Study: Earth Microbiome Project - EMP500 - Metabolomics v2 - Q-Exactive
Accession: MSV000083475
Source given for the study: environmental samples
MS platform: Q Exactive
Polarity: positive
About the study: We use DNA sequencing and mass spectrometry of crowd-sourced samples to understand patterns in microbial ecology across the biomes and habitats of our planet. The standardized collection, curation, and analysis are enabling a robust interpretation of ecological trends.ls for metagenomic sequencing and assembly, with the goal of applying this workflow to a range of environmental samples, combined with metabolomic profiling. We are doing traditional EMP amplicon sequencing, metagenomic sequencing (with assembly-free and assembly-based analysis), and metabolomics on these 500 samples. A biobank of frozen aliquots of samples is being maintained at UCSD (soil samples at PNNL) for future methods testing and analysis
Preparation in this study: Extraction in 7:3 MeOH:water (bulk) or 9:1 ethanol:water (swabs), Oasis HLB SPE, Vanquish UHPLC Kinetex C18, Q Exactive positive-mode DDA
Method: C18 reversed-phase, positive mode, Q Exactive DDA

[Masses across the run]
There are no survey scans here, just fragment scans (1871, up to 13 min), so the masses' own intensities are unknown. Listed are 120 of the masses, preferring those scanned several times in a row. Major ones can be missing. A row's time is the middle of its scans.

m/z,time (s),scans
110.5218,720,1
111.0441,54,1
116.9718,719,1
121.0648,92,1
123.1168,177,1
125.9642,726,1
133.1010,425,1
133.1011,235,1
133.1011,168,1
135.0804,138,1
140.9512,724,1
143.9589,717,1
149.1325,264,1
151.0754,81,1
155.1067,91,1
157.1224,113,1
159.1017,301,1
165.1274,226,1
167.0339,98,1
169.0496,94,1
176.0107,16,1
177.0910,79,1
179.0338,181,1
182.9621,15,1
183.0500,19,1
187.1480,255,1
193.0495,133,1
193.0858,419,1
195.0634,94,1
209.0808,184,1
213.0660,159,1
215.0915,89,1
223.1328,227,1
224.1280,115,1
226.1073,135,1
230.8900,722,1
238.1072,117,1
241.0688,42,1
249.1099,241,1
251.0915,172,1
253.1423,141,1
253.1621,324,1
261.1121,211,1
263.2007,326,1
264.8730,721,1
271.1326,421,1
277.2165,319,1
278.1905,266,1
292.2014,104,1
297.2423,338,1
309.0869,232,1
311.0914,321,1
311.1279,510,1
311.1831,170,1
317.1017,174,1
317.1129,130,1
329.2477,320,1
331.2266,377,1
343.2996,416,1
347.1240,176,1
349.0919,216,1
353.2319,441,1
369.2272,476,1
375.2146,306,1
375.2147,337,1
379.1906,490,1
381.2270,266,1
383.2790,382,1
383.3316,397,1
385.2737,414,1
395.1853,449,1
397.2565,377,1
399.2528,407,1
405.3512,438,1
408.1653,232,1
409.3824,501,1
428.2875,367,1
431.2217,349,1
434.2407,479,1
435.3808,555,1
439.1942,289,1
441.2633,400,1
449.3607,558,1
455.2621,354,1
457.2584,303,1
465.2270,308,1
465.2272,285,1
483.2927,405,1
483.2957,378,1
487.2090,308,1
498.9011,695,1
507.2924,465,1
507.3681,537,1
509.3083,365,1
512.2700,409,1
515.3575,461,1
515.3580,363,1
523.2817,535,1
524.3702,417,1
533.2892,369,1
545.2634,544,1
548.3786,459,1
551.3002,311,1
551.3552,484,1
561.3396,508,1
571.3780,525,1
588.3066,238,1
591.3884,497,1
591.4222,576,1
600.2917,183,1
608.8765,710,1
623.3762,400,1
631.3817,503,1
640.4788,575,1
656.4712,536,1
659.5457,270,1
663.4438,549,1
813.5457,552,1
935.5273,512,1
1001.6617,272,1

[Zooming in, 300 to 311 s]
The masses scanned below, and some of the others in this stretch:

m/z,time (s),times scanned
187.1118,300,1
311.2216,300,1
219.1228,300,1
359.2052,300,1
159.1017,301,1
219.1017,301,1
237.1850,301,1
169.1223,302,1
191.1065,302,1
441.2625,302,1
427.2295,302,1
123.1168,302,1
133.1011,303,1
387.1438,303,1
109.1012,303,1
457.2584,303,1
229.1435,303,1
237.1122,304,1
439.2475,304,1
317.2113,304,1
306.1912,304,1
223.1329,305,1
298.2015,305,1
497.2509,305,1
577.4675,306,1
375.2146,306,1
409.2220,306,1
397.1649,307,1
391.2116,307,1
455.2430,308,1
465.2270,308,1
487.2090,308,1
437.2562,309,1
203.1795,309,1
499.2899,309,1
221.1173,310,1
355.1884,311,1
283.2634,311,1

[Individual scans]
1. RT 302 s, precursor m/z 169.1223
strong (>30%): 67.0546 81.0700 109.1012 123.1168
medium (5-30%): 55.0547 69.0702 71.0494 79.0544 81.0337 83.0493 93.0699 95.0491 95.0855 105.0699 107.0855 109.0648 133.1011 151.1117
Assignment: The ion is C10H17O2+.
Fragment ions:
  55.0547 = C4H7+
  67.0546 = C5H7+
  69.0702 = C5H9+
  71.0494 = C4H7O+ (loss of C6H10O)
  79.0544 = C6H7+ (loss of C4H10O2)
  81.0337 = C5H5O+ (loss of C5H12O)
  81.0700 = C6H9+ (loss of C4H8O2)
  83.0493 = C5H7O+ (loss of C5H10O)
  93.0699 = C7H9+ (loss of C3H8O2)
  95.0491 = C6H7O+ (loss of C4H10O)
  95.0855 = C7H11+ (loss of C3H6O2)
  105.0699 = C8H9+
  107.0855 = C8H11+ (loss of C2H6O2)
  109.0648 = C7H9O+ (loss of C3H8O)
  109.1012 = C8H13+ (loss of C2H4O2)
  123.1168 = C9H15+ (loss of CH2O2)
  133.1011 = C10H13+ (loss of 2 H2O)
  151.1117 = C10H15O+ (loss of H2O)

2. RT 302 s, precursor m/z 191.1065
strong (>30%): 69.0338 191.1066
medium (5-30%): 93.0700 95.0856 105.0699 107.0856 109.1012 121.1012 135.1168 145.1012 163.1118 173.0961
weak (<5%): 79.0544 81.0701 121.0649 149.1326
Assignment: The ion is C12H15O2+.
Fragment ions:
  69.0338 = C4H5O+
  79.0544 = C6H7+
  81.0701 = C6H9+
  93.0700 = C7H9+ (loss of C5H6O2)
  95.0856 = C7H11+ (loss of C5H4O2)
  105.0699 = C8H9+ (loss of C4H6O2)
  107.0856 = C8H11+ (loss of C4H4O2)
  109.1012 = C8H13+ (loss of C4H2O2)
  121.0649 = C8H9O+ (loss of C4H6O)
  135.1168 = C10H15+ (loss of C2O2)
  145.1012 = C11H13+ (loss of CH2O2)
  163.1118 = C11H15O+ (loss of CO)
  173.0961 = C12H13O+ (loss of H2O)
  191.1066 = C12H15O2+ (precursor)

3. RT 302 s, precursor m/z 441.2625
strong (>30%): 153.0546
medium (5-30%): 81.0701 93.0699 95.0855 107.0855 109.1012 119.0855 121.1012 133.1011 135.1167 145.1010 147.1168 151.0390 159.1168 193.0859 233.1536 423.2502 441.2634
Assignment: The ion is C27H37O5+.
Fragment ions:
  81.0701 = C6H9+
  93.0699 = C7H9+
  95.0855 = C7H11+
  107.0855 = C8H11+
  109.1012 = C8H13+
  119.0855 = C9H11+
  133.1011 = C10H13+
  135.1167 = C10H15+
  145.1010 = C11H13+
  147.1168 = C11H15+
  151.0390 = C8H7O3+
  153.0546 = C8H9O3+
  159.1168 = C12H15+
  193.0859 = C11H13O3+
  233.1536 = C15H21O2+
  441.2634 = C27H37O5+ (precursor)

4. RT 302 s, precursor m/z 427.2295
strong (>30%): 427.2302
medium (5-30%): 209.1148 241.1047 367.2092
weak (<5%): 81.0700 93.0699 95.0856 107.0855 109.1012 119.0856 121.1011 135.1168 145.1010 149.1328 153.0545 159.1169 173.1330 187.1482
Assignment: Losses from the precursor: C2H4O2 to 367.2092. Low-mass fragments fit 173.1330 C13H17+, 159.1169 C12H15+, 153.0545 C8H9O3+, 149.1328 C11H17+, 145.1010 C11H13+, 135.1168 C10H15+, 119.0856 C9H11+, 109.1012 C8H13+, 107.0855 C8H11+, 95.0856 C7H11+, 93.0699 C7H9+, 81.0700 C6H9+. Tentative formulas, best first: C20H36NaO8+ 0.15. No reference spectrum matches.

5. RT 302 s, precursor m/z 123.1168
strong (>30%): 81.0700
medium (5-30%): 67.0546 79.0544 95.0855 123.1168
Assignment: The ion is C9H15+.
Fragment ions:
  67.0546 = C5H7+ (loss of C4H8)
  79.0544 = C6H7+ (loss of C3H8)
  81.0700 = C6H9+ (loss of C3H6)
  95.0855 = C7H11+ (loss of C2H4)
  123.1168 = C9H15+ (precursor)

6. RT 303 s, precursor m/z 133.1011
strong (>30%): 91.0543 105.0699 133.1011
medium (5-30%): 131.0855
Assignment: The ion is C10H13+.
Fragment ions:
  91.0543 = C7H7+ (loss of C3H6)
  105.0699 = C8H9+ (loss of C2H4)
  133.1011 = C10H13+ (precursor)

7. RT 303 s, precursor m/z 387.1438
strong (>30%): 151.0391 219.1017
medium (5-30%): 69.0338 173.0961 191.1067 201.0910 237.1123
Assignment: Likely formula C21H22O7 ([M+H]+, ion C21H23O7+).
Fragment ions:
  69.0338 = C4H5O+
  151.0391 = C8H7O3+
  173.0961 = C12H13O+
  191.1067 = C12H15O2+
  201.0910 = C13H13O2+
  219.1017 = C13H15O3+
  237.1123 = C13H17O4+
Chance of each structure for C21H22O7 [M+H]+:
  CC=CC1=CC2=C(CO1)C(OC(=O)c1c(C)cc(O)cc1O)C(C)(O)C(=O)C2: 25%
  not listed: 75%

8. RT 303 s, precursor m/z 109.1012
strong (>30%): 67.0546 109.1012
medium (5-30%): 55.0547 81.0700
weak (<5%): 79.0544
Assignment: The ion is C8H13+.
Fragment ions:
  55.0547 = C4H7+ (loss of C4H6)
  67.0546 = C5H7+ (loss of C3H6)
  79.0544 = C6H7+ (loss of C2H6)
  81.0700 = C6H9+ (loss of C2H4)
  109.1012 = C8H13+ (precursor)

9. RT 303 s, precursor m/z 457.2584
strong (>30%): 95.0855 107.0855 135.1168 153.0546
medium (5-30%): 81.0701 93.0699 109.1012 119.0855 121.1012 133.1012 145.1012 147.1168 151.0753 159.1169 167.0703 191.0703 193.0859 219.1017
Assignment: The ion is C27H37O6+.
Fragment ions:
  81.0701 = C6H9+
  93.0699 = C7H9+
  95.0855 = C7H11+
  107.0855 = C8H11+
  109.1012 = C8H13+
  119.0855 = C9H11+
  133.1012 = C10H13+
  135.1168 = C10H15+
  145.1012 = C11H13+
  147.1168 = C11H15+
  151.0753 = C9H11O2+
  153.0546 = C8H9O3+
  159.1169 = C12H15+
  167.0703 = C9H11O3+
  191.0703 = C11H11O3+
  193.0859 = C11H13O3+
  219.1017 = C13H15O3+

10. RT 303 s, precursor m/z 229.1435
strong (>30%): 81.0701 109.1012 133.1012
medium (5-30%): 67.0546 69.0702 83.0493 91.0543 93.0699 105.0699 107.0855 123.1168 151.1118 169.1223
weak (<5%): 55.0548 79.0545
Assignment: The ion is C12H21O4+.
Fragment ions:
  55.0548 = C4H7+
  67.0546 = C5H7+
  69.0702 = C5H9+
  79.0545 = C6H7+
  81.0701 = C6H9+
  83.0493 = C5H7O+
  91.0543 = C7H7+
  93.0699 = C7H9+
  105.0699 = C8H9+
  107.0855 = C8H11+
  109.1012 = C8H13+
  123.1168 = C9H15+
  133.1012 = C10H13+
  151.1118 = C10H15O+ (loss of C2H6O3)
  169.1223 = C10H17O2+ (loss of C2H4O2)

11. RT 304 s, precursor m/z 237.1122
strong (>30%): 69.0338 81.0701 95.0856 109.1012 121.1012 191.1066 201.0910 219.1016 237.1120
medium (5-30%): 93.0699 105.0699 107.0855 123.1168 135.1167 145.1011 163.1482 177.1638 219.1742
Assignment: The ion is C13H17O4+.
Fragment ions:
  69.0338 = C4H5O+
  81.0701 = C6H9+
  93.0699 = C7H9+
  95.0856 = C7H11+
  105.0699 = C8H9+
  107.0855 = C8H11+
  109.1012 = C8H13+
  123.1168 = C9H15+
  135.1167 = C10H15+
  145.1011 = C11H13+ (loss of C2H4O4)
  191.1066 = C12H15O2+ (loss of CH2O2)
  201.0910 = C13H13O2+ (loss of 2 H2O)
  219.1016 = C13H15O3+ (loss of H2O)
  237.1120 = C13H17O4+ (precursor)

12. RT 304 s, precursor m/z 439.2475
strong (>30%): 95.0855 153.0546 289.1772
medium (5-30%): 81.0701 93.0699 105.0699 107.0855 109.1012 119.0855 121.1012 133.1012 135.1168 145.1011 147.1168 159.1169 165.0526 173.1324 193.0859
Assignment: The ion is C27H35O5+.
Fragment ions:
  81.0701 = C6H9+
  93.0699 = C7H9+
  95.0855 = C7H11+
  105.0699 = C8H9+
  107.0855 = C8H11+
  109.1012 = C8H13+
  119.0855 = C9H11+
  133.1012 = C10H13+
  135.1168 = C10H15+
  145.1011 = C11H13+
  147.1168 = C11H15+
  153.0546 = C8H9O3+
  159.1169 = C12H15+
  173.1324 = C13H17+
  193.0859 = C11H13O3+

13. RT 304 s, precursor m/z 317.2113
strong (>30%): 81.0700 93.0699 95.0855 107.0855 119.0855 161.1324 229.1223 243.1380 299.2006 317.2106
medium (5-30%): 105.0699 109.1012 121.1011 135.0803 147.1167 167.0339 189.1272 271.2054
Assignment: The ion is C20H29O3+.
Fragment ions:
  81.0700 = C6H9+
  93.0699 = C7H9+
  95.0855 = C7H11+
  105.0699 = C8H9+
  107.0855 = C8H11+
  109.1012 = C8H13+
  119.0855 = C9H11+
  135.0803 = C9H11O+
  147.1167 = C11H15+
  161.1324 = C12H17+
  189.1272 = C13H17O+
  229.1223 = C15H17O2+ (loss of C5H12O)
  243.1380 = C16H19O2+ (loss of C4H10O)
  271.2054 = C19H27O+ (loss of CH2O2)
  299.2006 = C20H27O2+ (loss of H2O)
  317.2106 = C20H29O3+ (precursor)
Chance of each structure for C20H28O3 [M+H]+:
  hydroxyretinoate, CC(C=CC1=C(C)C(O)CCC1(C)C)=CC=CC(C)=CC(=O)O: 41%
  Hardwickic acid, CC1CCC2(C)C(C(=O)O)=CCCC2C1(C)CCc1ccoc1: 4%
  not listed: 55%

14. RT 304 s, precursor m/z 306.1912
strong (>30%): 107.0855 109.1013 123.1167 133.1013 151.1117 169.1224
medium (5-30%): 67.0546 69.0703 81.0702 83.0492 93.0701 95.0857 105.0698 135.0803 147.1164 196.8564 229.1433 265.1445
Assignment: Likely formula C14H24O6 ([M+NH4]+, ion C14H28NO6+).
Fragment ions:
  67.0546 = C5H7+
  69.0703 = C5H9+
  81.0702 = C6H9+
  83.0492 = C5H7O+
  93.0701 = C7H9+
  95.0857 = C7H11+
  105.0698 = C8H9+
  107.0855 = C8H11+
  109.1013 = C8H13+
  123.1167 = C9H15+
  133.1013 = C10H13+
  135.0803 = C9H11O+
  147.1164 = C11H15+
  151.1117 = C10H15O+
  169.1224 = C10H17O2+
  229.1433 = C12H21O4+ (loss of C2H7NO2)

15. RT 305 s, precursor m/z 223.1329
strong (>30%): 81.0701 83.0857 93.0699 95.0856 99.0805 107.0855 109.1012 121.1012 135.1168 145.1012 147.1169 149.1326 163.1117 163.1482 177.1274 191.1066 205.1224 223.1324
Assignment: Likely formula C13H18O3 ([M+H]+, ion C13H19O3+).
Fragment ions:
  81.0701 = C6H9+
  83.0857 = C6H11+
  93.0699 = C7H9+
  95.0856 = C7H11+
  99.0805 = C6H11O+
  107.0855 = C8H11+
  109.1012 = C8H13+
  135.1168 = C10H15+ (loss of C3H4O3)
  145.1012 = C11H13+ (loss of C2H6O3)
  147.1169 = C11H15+ (loss of C2H4O3)
  149.1326 = C11H17+ (loss of C2H2O3)
  163.1117 = C11H15O+ (loss of C2H4O2)
  177.1274 = C12H17O+ (loss of CH2O2)
  191.1066 = C12H15O2+ (loss of CH4O)
  205.1224 = C13H17O2+ (loss of H2O)
  223.1324 = C13H19O3+ (precursor)

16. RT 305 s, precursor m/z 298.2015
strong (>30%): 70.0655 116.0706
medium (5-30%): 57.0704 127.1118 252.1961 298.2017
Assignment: Likely formula C16H27NO4 ([M+H]+, ion C16H28NO4+). Class: Carboxylic acids and derivatives.
Fragment ions:
  57.0704 = C4H9+
  70.0655 = C4H8N+
  116.0706 = C5H10NO2+
  127.1118 = C8H15O+
  252.1961 = C15H26NO2+ (loss of CH2O2)
  298.2017 = C16H28NO4+ (precursor)

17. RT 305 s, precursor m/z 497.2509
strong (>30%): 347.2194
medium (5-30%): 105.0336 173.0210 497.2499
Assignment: Ion formula probably C27H38NaO7+.
Fragment ions:
  105.0336 = C7H5O+
  173.0210 = C8H6NaO3+
  347.2194 = C19H32NaO4+
  497.2499 = C27H38NaO7+ (precursor)

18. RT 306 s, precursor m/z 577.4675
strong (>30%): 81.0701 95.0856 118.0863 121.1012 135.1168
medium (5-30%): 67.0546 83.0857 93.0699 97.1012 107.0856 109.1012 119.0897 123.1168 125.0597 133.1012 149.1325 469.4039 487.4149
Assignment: Likely formula C32H64O8 ([M+H]+, ion C32H65O8+).
Fragment ions:
  67.0546 = C5H7+
  81.0701 = C6H9+
  83.0857 = C6H11+
  93.0699 = C7H9+
  95.0856 = C7H11+
  97.1012 = C7H13+
  107.0856 = C8H11+
  109.1012 = C8H13+
  123.1168 = C9H15+
  125.0597 = C7H9O2+
  133.1012 = C10H13+
  135.1168 = C10H15+
  149.1325 = C11H17+
  487.4149 = C32H55O3+
Chance of each structure for C32H64O8 [M+H]+:
  OCC1(CO)CCCCCCCCCCCCCCCCCCCCC(CO)(CO)C(CO)(CO)C1(CO)CO: 21%
  cyclodotriacontane-1,1,2,2,3,3,4,4-octol, OC1(O)CCCCCCCCCCCCCCCCCCCCCCCCCCCCC(O)(O)C(O)(O)C1(O)O: 7%
  not listed: 72%

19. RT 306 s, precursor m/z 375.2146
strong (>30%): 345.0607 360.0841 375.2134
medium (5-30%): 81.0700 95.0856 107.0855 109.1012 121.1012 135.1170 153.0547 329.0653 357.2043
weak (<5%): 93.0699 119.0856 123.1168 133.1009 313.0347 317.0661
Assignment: Ion formula probably C20H32NaO5+.

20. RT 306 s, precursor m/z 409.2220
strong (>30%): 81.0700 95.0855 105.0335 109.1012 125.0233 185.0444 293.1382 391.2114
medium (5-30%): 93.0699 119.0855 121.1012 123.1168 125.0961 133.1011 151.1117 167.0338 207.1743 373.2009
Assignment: Likely formula C22H32O7 ([M+H]+, ion C22H33O7+).
Fragment ions:
  81.0700 = C6H9+
  93.0699 = C7H9+
  95.0855 = C7H11+
  105.0335 = C7H5O+
  109.1012 = C8H13+
  119.0855 = C9H11+
  123.1168 = C9H15+
  125.0233 = C6H5O3+
  125.0961 = C8H13O+
  133.1011 = C10H13+
  151.1117 = C10H15O+
  167.0338 = C8H7O4+
  185.0444 = C8H9O5+
  207.1743 = C14H23O+
  293.1382 = C16H21O5+
  373.2009 = C22H29O5+ (loss of 2 H2O)
  391.2114 = C22H31O6+ (loss of H2O)

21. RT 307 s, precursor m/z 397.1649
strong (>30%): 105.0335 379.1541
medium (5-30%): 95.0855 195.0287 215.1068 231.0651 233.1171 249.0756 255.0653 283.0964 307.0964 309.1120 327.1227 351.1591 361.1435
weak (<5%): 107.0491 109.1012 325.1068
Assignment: The ion is C23H25O6+. Class: Benzene and substituted derivatives.
Fragment ions:
  95.0855 = C7H11+
  105.0335 = C7H5O+
  107.0491 = C7H7O+
  109.1012 = C8H13+
  195.0287 = C9H7O5+
  215.1068 = C14H15O2+
  231.0651 = C13H11O4+
  233.1171 = C14H17O3+
  249.0756 = C13H13O5+
  255.0653 = C15H11O4+
  283.0964 = C17H15O4+
  307.0964 = C19H15O4+ (loss of C4H10O2)
  309.1120 = C19H17O4+ (loss of C4H8O2)
  325.1068 = C19H17O5+ (loss of C4H8O)
  327.1227 = C19H19O5+ (loss of C4H6O)
  351.1591 = C22H23O4+ (loss of CH2O2)
  361.1435 = C23H21O4+ (loss of 2 H2O)
  379.1541 = C23H23O5+ (loss of H2O)

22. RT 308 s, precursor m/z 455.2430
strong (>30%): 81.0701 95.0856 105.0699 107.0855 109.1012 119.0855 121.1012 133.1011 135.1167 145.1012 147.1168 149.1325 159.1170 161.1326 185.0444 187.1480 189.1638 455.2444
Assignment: Ion formula probably C27H35O6+. A better scan would help confirm this.
Fragment ions:
  81.0701 = C6H9+
  95.0856 = C7H11+
  105.0699 = C8H9+
  107.0855 = C8H11+
  109.1012 = C8H13+
  119.0855 = C9H11+
  133.1011 = C10H13+
  135.1167 = C10H15+
  145.1012 = C11H13+
  147.1168 = C11H15+
  149.1325 = C11H17+
  159.1170 = C12H15+
  161.1326 = C12H17+
  185.0444 = C8H9O5+
  187.1480 = C14H19+
  189.1638 = C14H21+
  455.2444 = C27H35O6+ (precursor)

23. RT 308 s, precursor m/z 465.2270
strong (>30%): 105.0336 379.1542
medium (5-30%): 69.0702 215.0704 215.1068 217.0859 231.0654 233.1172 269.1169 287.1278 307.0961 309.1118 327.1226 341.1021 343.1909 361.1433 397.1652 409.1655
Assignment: The ion is C28H33O6+.
Fragment ions:
  69.0702 = C5H9+
  105.0336 = C7H5O+
  215.0704 = C13H11O3+
  215.1068 = C14H15O2+
  217.0859 = C13H13O3+
  231.0654 = C13H11O4+
  233.1172 = C14H17O3+
  269.1169 = C17H17O3+
  287.1278 = C17H19O4+
  307.0961 = C19H15O4+
  309.1118 = C19H17O4+
  327.1226 = C19H19O5+
  341.1021 = C19H17O6+
  343.1909 = C21H27O4+
  361.1433 = C23H21O4+
  379.1542 = C23H23O5+ (loss of C5H10O)
  397.1652 = C23H25O6+ (loss of C5H8)
  409.1655 = C24H25O6+ (loss of C4H8)

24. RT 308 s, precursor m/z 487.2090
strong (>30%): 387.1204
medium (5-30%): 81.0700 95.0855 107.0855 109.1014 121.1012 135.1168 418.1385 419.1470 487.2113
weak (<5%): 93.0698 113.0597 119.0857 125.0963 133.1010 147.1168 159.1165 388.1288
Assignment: The ion is C28H32NaO6+. This ion alone may not settle the call.
Fragment ions:
  81.0700 = C6H9+
  93.0698 = C7H9+
  95.0855 = C7H11+
  107.0855 = C8H11+
  109.1014 = C8H13+
  113.0597 = C6H9O2+
  119.0857 = C9H11+
  125.0963 = C8H13O+
  133.1010 = C10H13+
  135.1168 = C10H15+
  147.1168 = C11H15+
  159.1165 = C12H15+
  387.1204 = C22H20NaO5+
  418.1385 = C23H23NaO6+•
  419.1470 = C23H24NaO6+ (loss of C5H8)
  487.2113 = C28H32NaO6+ (precursor)

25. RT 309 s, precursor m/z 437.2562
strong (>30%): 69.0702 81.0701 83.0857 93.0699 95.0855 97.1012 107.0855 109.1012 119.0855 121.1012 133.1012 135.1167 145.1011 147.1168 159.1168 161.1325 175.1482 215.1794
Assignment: Low-mass fragments fit 161.1325 C12H17+, 159.1168 C12H15+, 147.1168 C11H15+, 145.1011 C11H13+, 135.1167 C10H15+, 133.1012 C10H13+, 119.0855 C9H11+, 109.1012 C8H13+, 107.0855 C8H11+, 97.1012 C7H13+, 95.0855 C7H11+, 93.0699 C7H9+, 83.0857 C6H11+, 81.0701 C6H9+, 69.0702 C5H9+. Tentative formulas, best first: C28H34N2NaO+ 0.08. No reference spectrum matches.

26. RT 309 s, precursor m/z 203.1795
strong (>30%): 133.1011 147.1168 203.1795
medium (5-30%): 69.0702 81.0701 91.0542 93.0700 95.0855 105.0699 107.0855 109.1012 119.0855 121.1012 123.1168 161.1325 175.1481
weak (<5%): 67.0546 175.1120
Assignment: The ion is C15H23+.
Fragment ions:
  67.0546 = C5H7+
  69.0702 = C5H9+
  81.0701 = C6H9+
  91.0542 = C7H7+
  93.0700 = C7H9+
  95.0855 = C7H11+
  105.0699 = C8H9+ (loss of C7H14)
  107.0855 = C8H11+ (loss of C7H12)
  109.1012 = C8H13+ (loss of C7H10)
  119.0855 = C9H11+ (loss of C6H12)
  123.1168 = C9H15+ (loss of C6H8)
  133.1011 = C10H13+ (loss of C5H10)
  147.1168 = C11H15+ (loss of C4H8)
  161.1325 = C12H17+ (loss of C3H6)
  175.1481 = C13H19+ (loss of C2H4)
  203.1795 = C15H23+ (precursor)

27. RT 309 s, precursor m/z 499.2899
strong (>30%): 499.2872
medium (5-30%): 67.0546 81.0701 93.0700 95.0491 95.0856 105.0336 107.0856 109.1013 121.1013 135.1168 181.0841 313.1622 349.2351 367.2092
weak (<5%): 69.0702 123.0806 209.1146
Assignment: Low-mass fragments fit 135.1168 C10H15+, 123.0806 C8H11O+, 109.1013 C8H13+, 107.0856 C8H11+, 95.0856 C7H11+, 95.0491 C6H7O+, 93.0700 C7H9+, 81.0701 C6H9+, 69.0702 C5H9+, 67.0546 C5H7+. No confident formula. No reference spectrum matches.

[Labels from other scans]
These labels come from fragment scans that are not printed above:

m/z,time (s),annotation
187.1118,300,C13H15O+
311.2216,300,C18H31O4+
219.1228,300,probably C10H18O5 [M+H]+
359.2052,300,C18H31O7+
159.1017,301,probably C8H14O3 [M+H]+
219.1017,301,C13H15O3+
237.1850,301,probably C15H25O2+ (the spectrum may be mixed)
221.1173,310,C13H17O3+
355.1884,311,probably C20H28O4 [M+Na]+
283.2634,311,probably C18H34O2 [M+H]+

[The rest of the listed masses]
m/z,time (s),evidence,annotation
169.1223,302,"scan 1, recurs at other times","C10H17O2+ (perhaps background, or a peak's tail)"
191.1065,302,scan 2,C12H15O2+
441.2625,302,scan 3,C27H37O5+
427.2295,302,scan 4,unknown
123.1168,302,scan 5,C9H15+
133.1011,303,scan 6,C10H13+
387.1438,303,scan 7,probably C21H22O7 [M+H]+
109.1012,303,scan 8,C8H13+
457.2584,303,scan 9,C27H37O6+
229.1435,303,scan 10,C12H21O4+
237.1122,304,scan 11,C13H17O4+
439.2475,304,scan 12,C27H35O5+
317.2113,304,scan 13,C20H29O3+
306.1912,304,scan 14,probably C14H24O6 [M+NH4]+
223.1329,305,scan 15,probably C13H18O3 [M+H]+
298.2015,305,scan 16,probably C16H27NO4 [M+H]+
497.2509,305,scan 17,tentatively C27H38NaO7+
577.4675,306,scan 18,probably C32H64O8 [M+H]+
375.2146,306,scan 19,tentatively C20H32NaO5+
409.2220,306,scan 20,probably C22H32O7 [M+H]+
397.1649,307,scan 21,C23H25O6+
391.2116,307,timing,probably [M+H-H2O]+ of the molecule that gives 409.2220 (C22H32O7)
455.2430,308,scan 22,tentatively C27H35O6+
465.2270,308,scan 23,C28H33O6+
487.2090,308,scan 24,probably C28H32NaO6+
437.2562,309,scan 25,unknown
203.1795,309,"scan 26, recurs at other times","C15H23+ (perhaps background, or a peak's tail)"
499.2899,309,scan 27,unknown

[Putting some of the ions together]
- At 306 s, 2 masses probably come from one molecule, C22H32O7: 409.2220 [M+H]+ and 391.2116 [M+H-H2O]+.